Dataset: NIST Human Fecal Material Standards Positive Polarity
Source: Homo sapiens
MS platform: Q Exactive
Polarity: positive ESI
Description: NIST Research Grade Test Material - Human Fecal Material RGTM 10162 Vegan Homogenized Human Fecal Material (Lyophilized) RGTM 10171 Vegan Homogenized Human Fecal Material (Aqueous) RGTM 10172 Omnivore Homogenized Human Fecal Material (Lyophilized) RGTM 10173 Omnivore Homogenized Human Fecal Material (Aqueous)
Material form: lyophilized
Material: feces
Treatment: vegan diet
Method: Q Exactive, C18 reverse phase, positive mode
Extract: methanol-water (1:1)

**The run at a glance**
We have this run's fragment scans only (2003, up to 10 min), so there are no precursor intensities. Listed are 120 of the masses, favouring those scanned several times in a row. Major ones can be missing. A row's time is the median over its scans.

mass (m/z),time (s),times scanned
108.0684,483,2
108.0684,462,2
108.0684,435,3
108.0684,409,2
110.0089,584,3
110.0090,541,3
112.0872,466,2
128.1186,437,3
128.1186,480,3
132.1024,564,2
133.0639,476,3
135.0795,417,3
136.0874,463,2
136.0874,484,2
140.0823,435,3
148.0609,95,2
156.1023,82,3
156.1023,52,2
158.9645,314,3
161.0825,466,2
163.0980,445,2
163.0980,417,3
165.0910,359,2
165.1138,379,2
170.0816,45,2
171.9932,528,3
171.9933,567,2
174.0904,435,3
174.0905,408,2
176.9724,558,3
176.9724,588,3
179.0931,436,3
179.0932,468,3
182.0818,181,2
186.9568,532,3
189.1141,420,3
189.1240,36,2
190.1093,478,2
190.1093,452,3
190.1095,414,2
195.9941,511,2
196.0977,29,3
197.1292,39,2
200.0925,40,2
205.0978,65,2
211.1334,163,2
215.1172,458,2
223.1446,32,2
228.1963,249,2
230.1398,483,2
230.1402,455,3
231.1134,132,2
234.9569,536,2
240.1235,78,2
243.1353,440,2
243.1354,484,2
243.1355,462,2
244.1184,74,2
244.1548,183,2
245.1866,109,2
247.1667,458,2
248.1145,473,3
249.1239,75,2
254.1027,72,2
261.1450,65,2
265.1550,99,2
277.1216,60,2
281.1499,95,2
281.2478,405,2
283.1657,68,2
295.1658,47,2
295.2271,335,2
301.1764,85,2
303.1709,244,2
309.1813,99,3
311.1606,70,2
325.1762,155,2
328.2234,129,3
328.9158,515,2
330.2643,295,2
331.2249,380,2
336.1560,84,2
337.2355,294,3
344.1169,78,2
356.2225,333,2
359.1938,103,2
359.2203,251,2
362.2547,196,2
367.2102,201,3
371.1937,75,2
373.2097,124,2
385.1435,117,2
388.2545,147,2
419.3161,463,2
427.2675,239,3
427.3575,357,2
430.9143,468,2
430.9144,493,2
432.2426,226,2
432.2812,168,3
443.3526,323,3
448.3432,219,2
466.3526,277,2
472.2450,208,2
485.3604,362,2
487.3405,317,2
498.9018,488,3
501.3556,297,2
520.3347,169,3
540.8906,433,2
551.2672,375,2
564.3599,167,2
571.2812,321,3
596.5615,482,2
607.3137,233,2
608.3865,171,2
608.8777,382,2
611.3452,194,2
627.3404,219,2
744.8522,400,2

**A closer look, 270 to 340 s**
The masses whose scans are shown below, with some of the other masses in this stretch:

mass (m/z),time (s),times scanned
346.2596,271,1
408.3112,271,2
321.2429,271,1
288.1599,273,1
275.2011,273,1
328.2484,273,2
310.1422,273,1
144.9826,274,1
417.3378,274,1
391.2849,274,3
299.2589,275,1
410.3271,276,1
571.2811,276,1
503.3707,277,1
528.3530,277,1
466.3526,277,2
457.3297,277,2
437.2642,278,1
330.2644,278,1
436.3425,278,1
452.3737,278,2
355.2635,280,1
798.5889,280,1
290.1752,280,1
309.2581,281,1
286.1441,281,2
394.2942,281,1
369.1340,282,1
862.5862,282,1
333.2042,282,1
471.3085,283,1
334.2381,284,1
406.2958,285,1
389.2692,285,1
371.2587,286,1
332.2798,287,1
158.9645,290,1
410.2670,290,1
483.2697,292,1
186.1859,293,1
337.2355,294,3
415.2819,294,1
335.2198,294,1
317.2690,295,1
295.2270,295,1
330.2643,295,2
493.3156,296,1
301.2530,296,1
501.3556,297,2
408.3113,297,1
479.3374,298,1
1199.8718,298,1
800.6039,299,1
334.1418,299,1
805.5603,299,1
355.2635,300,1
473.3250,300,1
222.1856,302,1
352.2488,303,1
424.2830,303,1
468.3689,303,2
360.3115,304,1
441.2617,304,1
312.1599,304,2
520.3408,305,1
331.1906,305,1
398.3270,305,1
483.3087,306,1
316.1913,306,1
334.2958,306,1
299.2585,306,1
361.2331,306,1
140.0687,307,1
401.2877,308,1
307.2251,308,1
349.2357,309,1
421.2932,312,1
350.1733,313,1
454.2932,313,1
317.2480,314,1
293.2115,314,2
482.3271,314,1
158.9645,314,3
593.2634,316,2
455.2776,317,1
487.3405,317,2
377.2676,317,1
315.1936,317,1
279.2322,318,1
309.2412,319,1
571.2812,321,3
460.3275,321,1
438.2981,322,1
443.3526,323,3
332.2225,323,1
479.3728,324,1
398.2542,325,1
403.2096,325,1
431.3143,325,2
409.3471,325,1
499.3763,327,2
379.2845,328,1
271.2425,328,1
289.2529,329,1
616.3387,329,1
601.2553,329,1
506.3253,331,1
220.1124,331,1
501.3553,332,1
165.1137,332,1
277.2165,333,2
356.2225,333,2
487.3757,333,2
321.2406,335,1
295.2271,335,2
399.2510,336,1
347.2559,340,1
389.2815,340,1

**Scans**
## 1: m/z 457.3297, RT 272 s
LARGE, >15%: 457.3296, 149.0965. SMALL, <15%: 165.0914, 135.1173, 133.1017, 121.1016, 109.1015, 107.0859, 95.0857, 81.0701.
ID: Tentative composition C27H46NaO4+. Another ion of the same compound would help confirm this.
Peaks:
81.0701 C6H9+
95.0857 C7H11+
107.0859 C8H11+
109.1015 C8H13+
121.1016 C9H13+
133.1017 C10H13+
135.1173 C10H15+
149.0965 C10H13O+
165.0914 C10H13O2+
457.3296 C27H46NaO4+ (precursor)

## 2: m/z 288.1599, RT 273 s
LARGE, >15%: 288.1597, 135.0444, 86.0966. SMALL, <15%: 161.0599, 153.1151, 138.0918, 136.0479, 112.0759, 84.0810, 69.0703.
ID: Neutral formula C17H21NO3 ([M+H]+); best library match Piperanine, SMILES c12ccc(CCC=CC(=O)N3CCCCC3)cc1OCO2. Compound class: Organoheterocyclic compounds / Benzodioxoles.
Peaks:
69.0703 C5H9+
84.0810 C5H10N+ tetrahydropyridinium (piperidine type)
86.0966 C5H12N+
112.0759 C6H10NO+ loss of C11H12O2
135.0444 C8H7O2+ methylenedioxybenzyl or methoxybenzoyl
138.0918 C8H12NO+ loss of C9H10O2
161.0599 C10H9O2+ loss of C7H13NO
288.1597 C17H22NO3+ (precursor)

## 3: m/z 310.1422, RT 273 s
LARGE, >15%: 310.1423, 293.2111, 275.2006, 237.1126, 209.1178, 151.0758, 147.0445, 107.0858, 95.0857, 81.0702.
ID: Elutes with scan 2, and together they fit one molecule, C17H21NO3, as [M+H]+ there and [M+Na]+ here. Likely Piperanine, O=C(C=CCCc1ccc2c(c1)OCO2)N1CCCCC1 (C17H21NO3, [M+Na]+). Class: Benzodioxoles. Another ion of the same compound would help confirm this.
Peaks:
81.0702 C6H9+
95.0857 C7H11+
107.0858 C8H11+
147.0445 C9H7O2+ loss of C8H14NNaO
151.0758 C9H11O2+ loss of C8H10NNaO
209.1178 C12H17O3+ loss of C5H4NNa
237.1126 C14H16NNaO+•
310.1423 C17H21NNaO3+ (precursor)

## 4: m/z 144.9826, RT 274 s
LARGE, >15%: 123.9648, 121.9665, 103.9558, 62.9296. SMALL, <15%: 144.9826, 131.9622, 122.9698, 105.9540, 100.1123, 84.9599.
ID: Likely inorganic or metal-containing ion.

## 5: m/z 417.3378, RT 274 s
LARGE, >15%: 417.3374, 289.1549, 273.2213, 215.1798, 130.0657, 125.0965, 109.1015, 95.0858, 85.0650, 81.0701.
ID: Composition C27H45O3+; not identified further.
Peaks:
81.0701 C6H9+
85.0650 C5H9O+
95.0858 C7H11+
109.1015 C8H13+
125.0965 C8H13O+
215.1798 C16H23+
273.2213 C19H29O+ loss of C8H16O2
417.3374 C27H45O3+ (precursor)

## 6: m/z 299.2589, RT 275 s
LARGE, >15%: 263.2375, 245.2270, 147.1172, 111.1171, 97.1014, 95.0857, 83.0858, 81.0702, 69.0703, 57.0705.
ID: Composition C18H35O3+; not identified further.
Peaks:
57.0705 C4H9+
69.0703 C5H9+
81.0702 C6H9+
83.0858 C6H11+
95.0857 C7H11+
97.1014 C7H13+
111.1171 C8H15+ loss of C10H20O3
147.1172 C11H15+
245.2270 C18H29+ loss of 3 H2O
263.2375 C18H31O+ loss of 2 H2O

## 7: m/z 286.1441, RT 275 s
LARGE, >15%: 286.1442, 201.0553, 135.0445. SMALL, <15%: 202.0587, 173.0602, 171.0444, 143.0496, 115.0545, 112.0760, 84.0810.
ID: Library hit: Piperine; C17H19NO3; [M+H]+; O=C(C=CC=Cc1ccc2c(c1)OCO2)N1CCCCC1. A positional isomer or stereoisomer could give the same spectrum. (Alkaloids and derivatives).
Peaks:
84.0810 C5H10N+ tetrahydropyridinium (piperidine type)
112.0760 C6H10NO+ loss of C11H10O2
115.0545 C9H7+ loss of C8H13NO3
135.0445 C8H7O2+ loss of C9H13NO
143.0496 C10H7O+ loss of C7H13NO2
171.0444 C11H7O2+ loss of C6H13NO
173.0602 C11H9O2+ loss of C6H11NO
201.0553 C12H9O3+ loss of C5H11N
286.1442 C17H20NO3+ (precursor)

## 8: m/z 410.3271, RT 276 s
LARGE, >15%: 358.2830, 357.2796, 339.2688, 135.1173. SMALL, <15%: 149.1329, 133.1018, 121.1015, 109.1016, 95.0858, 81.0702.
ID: Level 2: Deoxycholic acid | C24H40O4 | [M+NH4]+ | C1(C(C)CCC(=O)O)CCC2C3CCC4CC(O)CCC4(C)C3CC(O)C12C Alternative with the same formula: ChenoDeoxyCholic acid (CC(CCC(=O)O)C1CCC2C3C(O)CC4CC(O)CCC4(C)C3CCC12C). Class: Steroids and steroid derivatives.
Peaks:
81.0702 C6H9+
95.0858 C7H11+
109.1016 C8H13+
121.1015 C9H13+
133.1018 C10H13+
135.1173 C10H15+
149.1329 C11H17+
339.2688 C24H35O+
357.2796 C24H37O2+ loss of 2 H2O + NH3

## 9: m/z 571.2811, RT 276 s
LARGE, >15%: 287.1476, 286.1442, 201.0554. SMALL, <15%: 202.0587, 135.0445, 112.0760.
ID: Comes out with scan 7, and together they fit one molecule, C17H19NO3, as [M+H]+ there and [2M+H]+ here. The ion is then C34H39N2O6+.
Peaks:
135.0445 C8H7O2+
201.0554 C12H9O3+
286.1442 C17H20NO3+

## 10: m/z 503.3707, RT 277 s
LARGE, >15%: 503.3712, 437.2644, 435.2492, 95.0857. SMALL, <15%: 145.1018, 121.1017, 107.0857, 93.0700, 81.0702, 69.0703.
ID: By mass alone: 145.1018 C11H13+, 121.1017 C9H13+, 107.0857 C8H11+, 95.0857 C7H11+, 93.0700 C7H9+, 81.0702 C6H9+, 69.0703 C5H9+. Formula: undetermined. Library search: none.

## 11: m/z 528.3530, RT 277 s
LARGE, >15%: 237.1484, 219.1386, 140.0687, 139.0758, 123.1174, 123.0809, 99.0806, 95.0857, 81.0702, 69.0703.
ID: By mass alone: 123.1174 C9H15+, 123.0809 C8H11O+, 99.0806 C6H11O+, 95.0857 C7H11+, 81.0702 C6H9+, 69.0703 C5H9+. Formula: undetermined. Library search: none.

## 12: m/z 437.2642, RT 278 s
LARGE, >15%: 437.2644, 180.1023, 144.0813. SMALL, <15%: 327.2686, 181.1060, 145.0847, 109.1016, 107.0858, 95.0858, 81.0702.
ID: Comes out with scan 8, and the two masses fit one molecule, C24H40O4, as [M+NH4]+ there and [M+2Na-H]+ here. Going by this scan only: By mass alone: 144.0813 C10H10N+, 109.1016 C8H13+, 107.0858 C8H11+, 95.0858 C7H11+, 81.0702 C6H9+. Formula: undetermined. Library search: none.

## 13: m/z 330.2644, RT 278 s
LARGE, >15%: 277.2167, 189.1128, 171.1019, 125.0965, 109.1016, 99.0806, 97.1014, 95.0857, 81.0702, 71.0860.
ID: Composition C18H36NO4+; not identified further. Class: Fatty Acyls.
Peaks:
71.0860 C5H11+
81.0702 C6H9+
95.0857 C7H11+
97.1014 C7H13+
99.0806 C6H11O+
109.1016 C8H13+
125.0965 C8H13O+
171.1019 C9H15O3+ loss of C9H21NO
189.1128 C9H17O4+ loss of C9H19N
277.2167 C18H29O2+ loss of 2 H2O + NH3

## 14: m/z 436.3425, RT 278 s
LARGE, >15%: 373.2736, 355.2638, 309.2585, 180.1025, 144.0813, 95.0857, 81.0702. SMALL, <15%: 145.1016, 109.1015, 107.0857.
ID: Tentative composition C26H46NO4+.
Peaks:
81.0702 C6H9+
95.0857 C7H11+
107.0857 C8H11+
109.1015 C8H13+
145.1016 C11H13+
180.1025 C10H14NO2+
309.2585 C23H33+
355.2638 C24H35O2+
373.2736 C24H37O3+

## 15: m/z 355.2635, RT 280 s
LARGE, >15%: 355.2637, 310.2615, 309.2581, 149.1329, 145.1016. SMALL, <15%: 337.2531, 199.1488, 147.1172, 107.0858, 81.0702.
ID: Composition C24H35O2+; not identified further. Class: Steroids and steroid derivatives.
Peaks:
81.0702 C6H9+
107.0858 C8H11+
145.1016 C11H13+
147.1172 C11H15+
149.1329 C11H17+
199.1488 C15H19+ loss of C9H16O2
309.2581 C23H33+ loss of CH2O2
337.2531 C24H33O+ loss of H2O
355.2637 C24H35O2+ (precursor)

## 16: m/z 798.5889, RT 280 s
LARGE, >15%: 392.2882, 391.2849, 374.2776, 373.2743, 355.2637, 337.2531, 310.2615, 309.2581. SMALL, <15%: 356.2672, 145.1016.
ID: [2M+NH4]+ of C24H38O4; a weak lead is 12-Ketolithocholic acid, CC(CCC(=O)O)C1CCC2C3CCC4CC(O)CCC4(C)C3CC(=O)C12C or something close to it. Another ion of the same compound would help confirm this.
Peaks:
145.1016 C11H13+
309.2581 C23H33+
337.2531 C24H33O+
355.2637 C24H35O2+
373.2743 C24H37O3+
391.2849 C24H39O4+

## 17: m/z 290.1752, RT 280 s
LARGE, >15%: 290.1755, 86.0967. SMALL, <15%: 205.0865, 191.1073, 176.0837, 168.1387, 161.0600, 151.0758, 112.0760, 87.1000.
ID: C17H23NO3, seen as [M+H]+. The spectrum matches Tetrahydropiperine, O1COc2ccc(CCCCC(=O)N3CCCCC3)cc21 (MSI level 2). Belongs to Benzodioxoles.
Peaks:
86.0967 C5H12N+
112.0760 C6H10NO+ loss of C11H14O2
161.0600 C10H9O2+ loss of C7H15NO
168.1387 C10H18NO+ loss of C7H6O2
205.0865 C12H13O3+ loss of C5H11N
290.1755 C17H24NO3+ (precursor)

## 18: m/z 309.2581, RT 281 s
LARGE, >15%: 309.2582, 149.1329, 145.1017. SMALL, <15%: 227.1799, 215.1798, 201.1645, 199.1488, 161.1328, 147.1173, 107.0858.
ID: Tentative composition C23H33+. Possibly formed in the source.
Peaks:
107.0858 C8H11+
145.1017 C11H13+ loss of C12H20
147.1173 C11H15+ loss of C12H18
149.1329 C11H17+ loss of C12H16
161.1328 C12H17+ loss of C11H16
199.1488 C15H19+ loss of C8H14
201.1645 C15H21+ loss of C8H12
215.1798 C16H23+ loss of C7H10
227.1799 C17H23+ loss of C6H10
309.2582 C23H33+ (precursor)

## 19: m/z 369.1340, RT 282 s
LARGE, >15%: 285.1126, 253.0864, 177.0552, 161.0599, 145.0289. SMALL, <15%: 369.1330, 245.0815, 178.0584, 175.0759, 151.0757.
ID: Putatively curcumin (C21H20O6, [M+H]+): COc1cc(C=CC(=O)CC(=O)C=Cc2ccc(O)c(OC)c2)ccc1O Could also be COc1cc(C=CC(=O)C=C(O)C=Cc2ccc(O)c(OC)c2)ccc1O. (Phenylpropanoids and polyketides > Diarylheptanoids).
Peaks:
145.0289 C9H5O2+
151.0757 C9H11O2+
161.0599 C10H9O2+
175.0759 C11H11O2+ loss of C10H10O4
177.0552 C10H9O3+ loss of C11H12O3
245.0815 C14H13O4+ loss of C7H8O2
253.0864 C16H13O3+ loss of C5H8O3
285.1126 C17H17O4+ loss of C4H4O2
369.1330 C21H21O6+ (precursor)

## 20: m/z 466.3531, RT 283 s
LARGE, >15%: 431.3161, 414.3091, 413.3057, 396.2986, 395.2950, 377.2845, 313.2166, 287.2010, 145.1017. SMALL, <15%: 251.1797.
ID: Ion C27H48NO5+, likely [M+NH4]+ of C27H44O5; structure open. Class: Steroids and steroid derivatives.
Possible structures for C27H44O5 [M+NH4]+ (probability):
15% 3alpha,12alpha-Dihydroxy-7-oxo-5beta-cholestan-26-oic acid, CC(CCCC(C)C1CCC2C3C(=O)CC4CC(O)CCC4(C)C3CC(O)C12C)C(=O)O
4% CC1(C)CCC(C(C)(O)C2CCC3(O)C4=CCC5CC(O)C(O)CC5(C)C4CCC23C)O1
81% not listed
Peaks:
145.1017 C11H13+
251.1797 C19H23+
377.2845 C27H37O+
395.2950 C27H39O2+
413.3057 C27H41O3+ loss of 2 H2O + NH3
431.3161 C27H43O4+ loss of H2O + NH3

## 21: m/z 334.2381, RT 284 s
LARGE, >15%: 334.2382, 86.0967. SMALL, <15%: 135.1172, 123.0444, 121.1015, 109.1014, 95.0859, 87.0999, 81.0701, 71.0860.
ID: Composition C20H32NO3+; not identified further. Class: Piperidines.
Peaks:
71.0860 C5H11+
81.0701 C6H9+
86.0967 C5H12N+
95.0859 C7H11+
109.1014 C8H13+
121.1015 C9H13+
123.0444 C7H7O2+
135.1172 C10H15+ loss of C10H17NO3
334.2382 C20H32NO3+ (precursor)

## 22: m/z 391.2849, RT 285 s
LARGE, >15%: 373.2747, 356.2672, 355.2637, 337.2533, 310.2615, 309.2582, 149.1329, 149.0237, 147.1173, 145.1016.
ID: C24H38O4, [M+H]+: 12-Ketolithocholic acid or an isomer (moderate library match). CC(CCC(=O)O)C1CCC2C3CCC4CC(O)CCC4(C)C3CC(=O)C12C. (Lipids and lipid-like molecules / Steroids and steroid derivatives).
Peaks:
145.1016 C11H13+
147.1173 C11H15+
149.1329 C11H17+
309.2582 C23H33+
337.2533 C24H33O+ loss of 3 H2O
355.2637 C24H35O2+ loss of 2 H2O
373.2747 C24H37O3+ loss of H2O

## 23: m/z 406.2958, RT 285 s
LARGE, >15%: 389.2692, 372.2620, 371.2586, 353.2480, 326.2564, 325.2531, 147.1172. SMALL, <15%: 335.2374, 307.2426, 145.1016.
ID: Composition C24H40NO4+; not identified further. Class: Steroids and steroid derivatives.
Peaks:
145.1016 C11H13+
147.1172 C11H15+
307.2426 C23H31+
325.2531 C23H33O+
335.2374 C24H31O+
353.2480 C24H33O2+ loss of 2 H2O + NH3
371.2586 C24H35O3+ loss of H2O + NH3
389.2692 C24H37O4+ loss of NH3

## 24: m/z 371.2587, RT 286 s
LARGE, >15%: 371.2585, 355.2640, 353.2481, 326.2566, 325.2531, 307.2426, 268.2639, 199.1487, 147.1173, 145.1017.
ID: Composition C24H35O3+; not identified further. Class: Steroids and steroid derivatives.
Peaks:
145.1017 C11H13+
147.1173 C11H15+
199.1487 C15H19+ loss of C9H16O3
307.2426 C23H31+ loss of CH2O2 + H2O
325.2531 C23H33O+ loss of CH2O2
353.2481 C24H33O2+ loss of H2O
371.2585 C24H35O3+ (precursor)

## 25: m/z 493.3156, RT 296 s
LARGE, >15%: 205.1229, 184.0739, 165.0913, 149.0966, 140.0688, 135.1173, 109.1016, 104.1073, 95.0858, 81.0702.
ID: By mass alone: 149.0966 C10H13O+, 135.1173 C10H15+, 109.1016 C8H13+, 104.1073 C5H14NO+, 95.0858 C7H11+, 81.0702 C6H9+. Formula: undetermined. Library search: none.

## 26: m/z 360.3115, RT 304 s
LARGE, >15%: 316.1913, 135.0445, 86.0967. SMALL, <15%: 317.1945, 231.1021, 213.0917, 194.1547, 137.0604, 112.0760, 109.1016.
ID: Tentative composition C20H42NO4+. The call may need more than this one scan.

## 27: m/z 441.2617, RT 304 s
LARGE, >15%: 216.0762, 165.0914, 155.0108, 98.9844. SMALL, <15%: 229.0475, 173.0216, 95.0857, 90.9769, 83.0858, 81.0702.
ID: A weak lead: LPG O-14:1, C20H41O8P, [M+H]+.
Peaks:
81.0702 C6H9+
83.0858 C6H11+
95.0857 C7H11+
98.9844 H4O4P+
155.0108 C3H8O5P+
165.0914 C10H13O2+
173.0216 C3H10O6P+
229.0475 C6H14O7P+

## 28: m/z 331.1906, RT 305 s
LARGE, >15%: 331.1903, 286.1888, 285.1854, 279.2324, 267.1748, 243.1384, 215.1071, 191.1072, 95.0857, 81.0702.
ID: [M+H]+ of C20H26O4; a weak lead is Carnosol, CC(C)c1cc2c(c(O)c1O)C13CCCC(C)(C)C1CC2OC3=O or something close to it.
Possible structures for C20H26O4 [M+H]+ (probability):
35% Carnosol, CC(C)c1cc2c(c(O)c1O)C13CCCC(C)(C)C1CC2OC3=O
15% CC(C)c1cc(O)c2c(c1O)C1CC3C(C)(C)CCCC23C(=O)O1
6% CC(C)c1cc2c(c(O)c1O)C1(C(=O)O)CCCC3(C)CC31CC2
5% CC(C)c1cc2c(c(O)c1O)C1C3CCC(C)(C)C1CC2OC3=O
3% CC(C)C1=CC(=O)C2=C(CCC3C(C)(C)CCCC23C(=O)O)C1=O
36% not listed
Peaks:
81.0702 C6H9+
95.0857 C7H11+
191.1072 C12H15O2+ loss of C8H12O2
215.1071 C14H15O2+ loss of C6H12O2
243.1384 C16H19O2+ loss of C4H8O2
267.1748 C19H23O+ loss of CH2O2 + H2O
285.1854 C19H25O2+ loss of CH2O2
331.1903 C20H27O4+ (precursor)

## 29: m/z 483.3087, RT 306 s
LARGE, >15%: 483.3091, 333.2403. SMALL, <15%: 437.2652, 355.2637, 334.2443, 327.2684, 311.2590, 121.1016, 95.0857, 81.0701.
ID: By mass alone: 121.1016 C9H13+, 95.0857 C7H11+, 81.0701 C6H9+. Formula: undetermined. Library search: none.

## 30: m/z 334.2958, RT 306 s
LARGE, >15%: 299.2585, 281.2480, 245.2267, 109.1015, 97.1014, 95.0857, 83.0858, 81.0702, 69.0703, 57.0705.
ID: [M+NH4]+ of C18H36O4. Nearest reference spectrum 9,10-Dihydroxystearic acid, CCCCCCCCC(O)C(O)CCCCCCCC(=O)O; the fit is partial, so an isomer is as likely. The spectrum does not place double bonds or branches. Compound class: Fatty Acyls.
Peaks:
57.0705 C4H9+
69.0703 C5H9+
81.0702 C6H9+
83.0858 C6H11+
95.0857 C7H11+
97.1014 C7H13+
109.1015 C8H13+
245.2267 C18H29+
281.2480 C18H33O2+ loss of 2 H2O + NH3
299.2585 C18H35O3+ loss of H2O + NH3

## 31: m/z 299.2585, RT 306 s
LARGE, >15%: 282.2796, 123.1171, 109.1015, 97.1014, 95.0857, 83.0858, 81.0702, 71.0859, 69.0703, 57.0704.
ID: Elutes with scan 30, and together they fit one molecule, C18H36O4, as [M+NH4]+ there and [M+H-H2O]+ here. That would make the ion C18H35O3+.
Peaks:
57.0704 C4H9+
69.0703 C5H9+
71.0859 C5H11+
81.0702 C6H9+
83.0858 C6H11+
95.0857 C7H11+
97.1014 C7H13+
109.1015 C8H13+ loss of C10H22O3
123.1171 C9H15+ loss of C9H20O3

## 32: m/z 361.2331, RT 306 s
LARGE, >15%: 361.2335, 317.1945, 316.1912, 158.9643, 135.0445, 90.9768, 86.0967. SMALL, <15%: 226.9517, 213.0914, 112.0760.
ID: Comes out with scan 30, and the two masses fit one molecule, C18H36O4, as [M+NH4]+ there and [M+2Na-H]+ here. Going by this scan only: By mass alone: 112.0760 C6H10NO+, 86.0967 C5H12N+. Formula: undetermined. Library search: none.

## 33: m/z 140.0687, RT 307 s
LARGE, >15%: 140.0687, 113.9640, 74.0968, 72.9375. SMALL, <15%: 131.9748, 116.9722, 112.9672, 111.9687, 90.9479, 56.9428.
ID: Likely inorganic or metal-containing ion. This scan alone may not settle the call.

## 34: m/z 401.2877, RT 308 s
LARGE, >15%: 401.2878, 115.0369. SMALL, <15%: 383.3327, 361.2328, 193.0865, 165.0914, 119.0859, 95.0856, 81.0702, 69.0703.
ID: Tentative composition C20H42NaO6+. The call may need more than this one scan.
Peaks:
69.0703 C5H9+
81.0702 C6H9+
95.0856 C7H11+
115.0369 C3H8NaO3+
119.0859 C9H11+
165.0914 C10H13O2+
401.2878 C20H42NaO6+ (precursor)

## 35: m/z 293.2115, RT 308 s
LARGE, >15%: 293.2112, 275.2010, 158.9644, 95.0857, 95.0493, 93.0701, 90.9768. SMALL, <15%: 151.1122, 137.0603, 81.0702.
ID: Composition C18H29O3+; not identified further.
Peaks:
81.0702 C6H9+
93.0701 C7H9+
95.0493 C6H7O+ loss of C12H22O2
95.0857 C7H11+ loss of C11H18O3
137.0603 C8H9O2+ loss of C10H20O
151.1122 C10H15O+ loss of C8H14O2
275.2010 C18H27O2+ loss of H2O
293.2112 C18H29O3+ (precursor)

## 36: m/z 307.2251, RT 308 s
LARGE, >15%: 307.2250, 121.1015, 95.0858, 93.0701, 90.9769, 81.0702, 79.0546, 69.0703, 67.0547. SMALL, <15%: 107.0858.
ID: By mass alone: 121.1015 C9H13+, 107.0858 C8H11+, 95.0858 C7H11+, 93.0701 C7H9+, 81.0702 C6H9+, 79.0546 C6H7+, 69.0703 C5H9+, 67.0547 C5H7+. Formula: undetermined. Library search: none.

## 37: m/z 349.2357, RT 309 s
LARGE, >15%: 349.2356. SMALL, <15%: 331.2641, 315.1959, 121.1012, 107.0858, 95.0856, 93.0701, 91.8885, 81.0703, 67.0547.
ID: Ion C19H34NaO4+, likely [M+Na]+ of C19H34O4; structure open. Another ion of the same compound would help confirm this.
Peaks:
67.0547 C5H7+
81.0703 C6H9+
93.0701 C7H9+
95.0856 C7H11+
107.0858 C8H11+
121.1012 C9H13+
349.2356 C19H34NaO4+ (precursor)

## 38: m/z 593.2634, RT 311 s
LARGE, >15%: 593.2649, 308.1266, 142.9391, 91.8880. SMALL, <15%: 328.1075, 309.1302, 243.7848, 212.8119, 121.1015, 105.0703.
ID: Composition C34H38N2NaO6+; not identified further. This scan alone may not settle the call. Much of the strong signal is not assigned to this ion.

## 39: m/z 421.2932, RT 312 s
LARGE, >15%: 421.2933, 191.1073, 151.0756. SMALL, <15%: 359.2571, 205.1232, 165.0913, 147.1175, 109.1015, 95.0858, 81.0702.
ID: By mass alone: 147.1175 C11H15+, 109.1015 C8H13+, 95.0858 C7H11+, 81.0702 C6H9+. Formula: undetermined. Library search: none.

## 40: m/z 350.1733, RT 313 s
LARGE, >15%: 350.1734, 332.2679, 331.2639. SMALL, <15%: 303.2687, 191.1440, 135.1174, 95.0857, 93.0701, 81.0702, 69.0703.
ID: Ion C20H25NNaO3+, likely [M+Na]+ of C20H25NO3; structure open. Class: Benzodioxoles. Another ion of the same compound would help confirm this.
Peaks:
69.0703 C5H9+
81.0702 C6H9+
93.0701 C7H9+
95.0857 C7H11+
135.1174 C10H15+
191.1440 C13H19O+ loss of C7H6NNaO2
350.1734 C20H25NNaO3+ (precursor)

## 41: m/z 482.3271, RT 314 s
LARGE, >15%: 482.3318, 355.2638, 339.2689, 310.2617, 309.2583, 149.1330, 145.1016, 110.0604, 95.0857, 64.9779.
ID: Ion C30H44NO4+, likely [M+H]+ of C30H43NO4; structure open. Class: Steroids and steroid derivatives.
Possible structures for C30H43NO4 [M+H]+ (probability):
7% CC(CCC(=O)Nc1ccccc1O)C1CCC2C3CCC4CC(O)CCC4(C)C3CC(=O)C12C (in silico)
6% CC(CCC(=O)Nc1ccc(O)cc1)C1CCC2C3CCC4CC(O)CCC4(C)C3CC(=O)C12C (in silico)
87% not listed
Peaks:
95.0857 C7H11+
110.0604 C6H8NO+
145.1016 C11H13+
149.1330 C11H17+
309.2583 C23H33+ loss of C7H11NO4
339.2689 C24H35O+ loss of C6H9NO3
355.2638 C24H35O2+ loss of C6H9NO2
482.3318 C30H44NO4+ (precursor)

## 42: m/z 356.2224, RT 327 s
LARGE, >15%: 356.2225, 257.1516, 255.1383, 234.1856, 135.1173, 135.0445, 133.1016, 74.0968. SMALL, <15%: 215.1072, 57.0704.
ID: Composition C22H30NO3+; not identified further. Class: Benzodioxoles.
Peaks:
57.0704 C4H9+
74.0968 C4H12N+
133.1016 C10H13+
135.0445 C8H7O2+
135.1173 C10H15+
215.1072 C14H15O2+ loss of C8H15NO
234.1856 C15H24NO+ loss of C7H6O2
255.1383 C17H19O2+ loss of C5H11NO
356.2225 C22H30NO3+ (precursor)

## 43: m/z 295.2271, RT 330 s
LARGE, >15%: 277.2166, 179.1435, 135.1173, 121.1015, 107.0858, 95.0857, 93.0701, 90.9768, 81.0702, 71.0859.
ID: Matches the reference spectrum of FA 18:3;O: C18H30O3, ion [M+H]+. Belongs to fatty acid.
Peaks:
71.0859 C5H11+
81.0702 C6H9+
93.0701 C7H9+
95.0857 C7H11+
107.0858 C8H11+ loss of C10H20O3
121.1015 C9H13+ loss of C9H18O3
135.1173 C10H15+ loss of C8H16O3
179.1435 C12H19O+ loss of C6H12O2
277.2166 C18H29O2+ loss of H2O

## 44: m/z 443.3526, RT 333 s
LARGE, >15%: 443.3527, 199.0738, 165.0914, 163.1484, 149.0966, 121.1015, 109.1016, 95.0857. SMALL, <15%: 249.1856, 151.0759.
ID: Ion C29H47O3+, likely [M+H]+ of C29H46O3; structure open.
Peaks:
95.0857 C7H11+
109.1016 C8H13+
121.1015 C9H13+
149.0966 C10H13O+
151.0759 C9H11O2+
163.1484 C12H19+
165.0914 C10H13O2+
249.1856 C16H25O2+ loss of C13H22O
443.3527 C29H47O3+ (precursor)

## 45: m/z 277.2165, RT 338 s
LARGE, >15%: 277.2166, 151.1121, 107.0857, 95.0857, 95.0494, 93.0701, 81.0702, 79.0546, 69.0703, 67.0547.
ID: Appears at about the same time as scan 43, and together they fit one molecule, C18H30O3, as [M+H]+ there and [M+H-H2O]+ here. That would make the ion C18H29O2+.
Peaks:
67.0547 C5H7+
69.0703 C5H9+
79.0546 C6H7+ loss of C12H22O2
81.0702 C6H9+ loss of C12H20O2
93.0701 C7H9+ loss of C11H20O2
95.0494 C6H7O+ loss of C12H22O
95.0857 C7H11+ loss of C11H18O2
107.0857 C8H11+ loss of C10H18O2
151.1121 C10H15O+ loss of C8H14O
277.2166 C18H29O2+ (precursor)

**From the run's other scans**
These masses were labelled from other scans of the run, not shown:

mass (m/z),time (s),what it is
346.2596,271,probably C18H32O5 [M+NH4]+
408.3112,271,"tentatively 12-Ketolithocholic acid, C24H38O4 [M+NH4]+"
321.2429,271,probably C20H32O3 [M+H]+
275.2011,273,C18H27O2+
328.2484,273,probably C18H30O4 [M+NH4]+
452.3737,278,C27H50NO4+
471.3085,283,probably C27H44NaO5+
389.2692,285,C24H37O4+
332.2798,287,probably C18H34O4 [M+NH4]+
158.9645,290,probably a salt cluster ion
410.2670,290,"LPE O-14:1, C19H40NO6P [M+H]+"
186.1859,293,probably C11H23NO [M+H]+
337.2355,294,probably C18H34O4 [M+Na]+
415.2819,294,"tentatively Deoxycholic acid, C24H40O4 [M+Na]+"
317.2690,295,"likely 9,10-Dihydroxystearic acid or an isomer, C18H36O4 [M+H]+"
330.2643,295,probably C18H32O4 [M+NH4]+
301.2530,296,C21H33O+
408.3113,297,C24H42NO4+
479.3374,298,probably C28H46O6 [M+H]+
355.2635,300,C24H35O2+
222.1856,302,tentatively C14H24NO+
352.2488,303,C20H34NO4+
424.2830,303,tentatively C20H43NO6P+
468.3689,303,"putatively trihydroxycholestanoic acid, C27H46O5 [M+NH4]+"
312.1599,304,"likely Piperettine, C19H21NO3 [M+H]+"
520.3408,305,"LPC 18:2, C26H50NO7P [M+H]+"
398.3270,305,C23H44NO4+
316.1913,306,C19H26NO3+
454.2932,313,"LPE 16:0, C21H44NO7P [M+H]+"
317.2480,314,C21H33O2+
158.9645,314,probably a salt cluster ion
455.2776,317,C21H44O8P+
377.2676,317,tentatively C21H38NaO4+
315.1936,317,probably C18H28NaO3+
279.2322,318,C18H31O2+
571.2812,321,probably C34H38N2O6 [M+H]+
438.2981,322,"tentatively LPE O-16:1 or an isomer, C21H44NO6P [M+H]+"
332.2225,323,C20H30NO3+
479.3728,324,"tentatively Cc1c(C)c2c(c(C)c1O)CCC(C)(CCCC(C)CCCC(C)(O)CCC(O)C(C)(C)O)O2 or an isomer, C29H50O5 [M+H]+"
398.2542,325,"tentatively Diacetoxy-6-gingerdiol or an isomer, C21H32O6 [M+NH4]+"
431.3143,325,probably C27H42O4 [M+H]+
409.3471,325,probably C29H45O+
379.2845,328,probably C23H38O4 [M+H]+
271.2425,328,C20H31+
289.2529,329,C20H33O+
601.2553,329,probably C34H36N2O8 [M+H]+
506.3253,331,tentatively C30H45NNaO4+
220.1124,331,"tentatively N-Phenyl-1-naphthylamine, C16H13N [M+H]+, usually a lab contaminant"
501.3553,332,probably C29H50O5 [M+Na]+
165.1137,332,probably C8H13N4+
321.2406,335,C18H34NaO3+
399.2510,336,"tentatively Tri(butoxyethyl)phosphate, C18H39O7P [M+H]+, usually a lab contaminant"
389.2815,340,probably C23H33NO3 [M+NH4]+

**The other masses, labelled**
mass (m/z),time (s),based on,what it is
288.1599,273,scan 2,"putatively Piperanine, C17H21NO3 [M+H]+"
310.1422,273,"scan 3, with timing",probably [M+Na]+ of the molecule that gives 288.1599 (putatively Piperanine)
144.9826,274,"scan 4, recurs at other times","probably an inorganic or metal-containing ion (perhaps background, or a peak's tail)"
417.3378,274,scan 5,C27H45O3+
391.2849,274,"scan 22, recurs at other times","tentatively 12-Ketolithocholic acid or an isomer, C24H38O4 [M+H]+ (perhaps background, or a peak's tail)"
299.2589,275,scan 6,C18H35O3+
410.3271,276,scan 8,"putatively Deoxycholic acid or an isomer, C24H40O4 [M+NH4]+"
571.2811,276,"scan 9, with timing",probably [2M+H]+ of the molecule that gives 286.1441 (putatively Piperine)
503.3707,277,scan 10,no label
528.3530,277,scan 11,no label
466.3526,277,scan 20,probably C27H44O5 [M+NH4]+
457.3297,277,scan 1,tentatively C27H46NaO4+
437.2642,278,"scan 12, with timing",probably [M+2Na-H]+ of the molecule that gives 410.3271 (putatively Deoxycholic acid or an isomer)
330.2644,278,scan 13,C18H36NO4+
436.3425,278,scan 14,tentatively C26H46NO4+
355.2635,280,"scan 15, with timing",probably [M+H-2H2O]+ of the molecule that gives 798.5889 (tentatively 12-Ketolithocholic acid or an isomer)
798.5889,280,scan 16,"tentatively 12-Ketolithocholic acid or an isomer, C24H38O4 [2M+NH4]+"
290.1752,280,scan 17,"putatively Tetrahydropiperine, C17H23NO3 [M+H]+"
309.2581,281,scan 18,tentatively C23H33+
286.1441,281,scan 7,"putatively Piperine, C17H19NO3 [M+H]+"
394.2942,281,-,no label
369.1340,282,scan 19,"putatively curcumin or an isomer, C21H20O6 [M+H]+"
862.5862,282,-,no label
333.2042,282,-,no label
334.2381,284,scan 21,C20H32NO3+
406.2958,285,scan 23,C24H40NO4+
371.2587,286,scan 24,C24H35O3+
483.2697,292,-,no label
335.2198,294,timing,probably [M+Na]+ of the molecule that gives 330.2643 (C18H32O4)
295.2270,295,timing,probably [M+H-H2O]+ of the molecule that gives 330.2643 (C18H32O4)
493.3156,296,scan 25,no label
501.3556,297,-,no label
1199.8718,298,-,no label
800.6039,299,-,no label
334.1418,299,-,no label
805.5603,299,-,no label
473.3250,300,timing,probably [M+Na]+ of the molecule that gives 468.3689 (putatively trihydroxycholestanoic acid)
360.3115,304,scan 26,tentatively C20H42NO4+
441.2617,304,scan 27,"tentatively LPG O-14:1, C20H41O8P [M+H]+"
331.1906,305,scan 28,"tentatively Carnosol or an isomer, C20H26O4 [M+H]+"
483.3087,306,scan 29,no label
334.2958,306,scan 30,"tentatively 9,10-Dihydroxystearic acid or an isomer, C18H36O4 [M+NH4]+"
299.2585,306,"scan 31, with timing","probably [M+H-H2O]+ of the molecule that gives 334.2958 (tentatively 9,10-Dihydroxystearic acid or an isomer)"
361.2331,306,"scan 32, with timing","probably [M+2Na-H]+ of the molecule that gives 334.2958 (tentatively 9,10-Dihydroxystearic acid or an isomer)"
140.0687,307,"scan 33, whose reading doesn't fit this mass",no label
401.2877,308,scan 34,tentatively C20H42NaO6+
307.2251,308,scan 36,no label
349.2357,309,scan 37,probably C19H34O4 [M+Na]+
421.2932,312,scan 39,no label
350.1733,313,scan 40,probably C20H25NO3 [M+Na]+
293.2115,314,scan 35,C18H29O3+
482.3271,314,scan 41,probably C30H43NO4 [M+H]+
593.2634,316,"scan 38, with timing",probably [M+Na]+ of the molecule that gives 571.2812 (C34H38N2O6)
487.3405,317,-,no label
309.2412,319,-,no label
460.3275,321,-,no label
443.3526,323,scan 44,probably C29H46O3 [M+H]+
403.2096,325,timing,probably [M+Na]+ of the molecule that gives 398.2542 (tentatively Diacetoxy-6-gingerdiol or an isomer)
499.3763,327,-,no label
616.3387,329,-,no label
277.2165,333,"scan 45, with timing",probably [M+H-H2O]+ of the molecule that gives 295.2271 (putatively FA 18:3;O)
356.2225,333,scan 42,C22H30NO3+
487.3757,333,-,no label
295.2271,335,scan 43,"putatively FA 18:3;O, C18H30O3 [M+H]+"
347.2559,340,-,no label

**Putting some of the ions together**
- At 273 s, 2 masses probably come from one molecule, putatively Piperanine (C17H21NO3): 288.1599 [M+H]+ and 310.1422 [M+Na]+.
- At 276 s, 2 masses probably come from one molecule, putatively Deoxycholic acid or an isomer (C24H40O4): 410.3271 [M+NH4]+ and 437.2642 [M+2Na-H]+.
- At 280 s, 2 masses probably come from one molecule, tentatively 12-Ketolithocholic acid or an isomer (C24H38O4): 798.5889 [2M+NH4]+ and 355.2635 [M+H-2H2O]+.
- At 281 s, 2 masses probably come from one molecule, putatively Piperine (C17H19NO3): 286.1441 [M+H]+ and 571.2811 [2M+H]+.
- At 295 s, 3 masses probably come from one molecule, C18H32O4: 330.2643 [M+NH4]+, 335.2198 [M+Na]+ and 295.2270 [M+H-H2O]+.
- At 303 s, 2 masses probably come from one molecule, putatively trihydroxycholestanoic acid (C27H46O5): 468.3689 [M+NH4]+ and 473.3250 [M+Na]+.
- At 306 s, 3 masses probably come from one molecule, tentatively 9,10-Dihydroxystearic acid or an isomer (C18H36O4): 334.2958 [M+NH4]+, 299.2585 [M+H-H2O]+ and 361.2331 [M+2Na-H]+.
- At 321 s, 2 masses probably come from one molecule, C34H38N2O6: 571.2812 [M+H]+ and 593.2634 [M+Na]+.
- At 325 s, 2 masses probably come from one molecule, tentatively Diacetoxy-6-gingerdiol or an isomer (C21H32O6): 398.2542 [M+NH4]+ and 403.2096 [M+Na]+.
- At 335 s, 2 masses probably come from one molecule, putatively FA 18:3;O (C18H30O3): 295.2271 [M+H]+ and 277.2165 [M+H-H2O]+.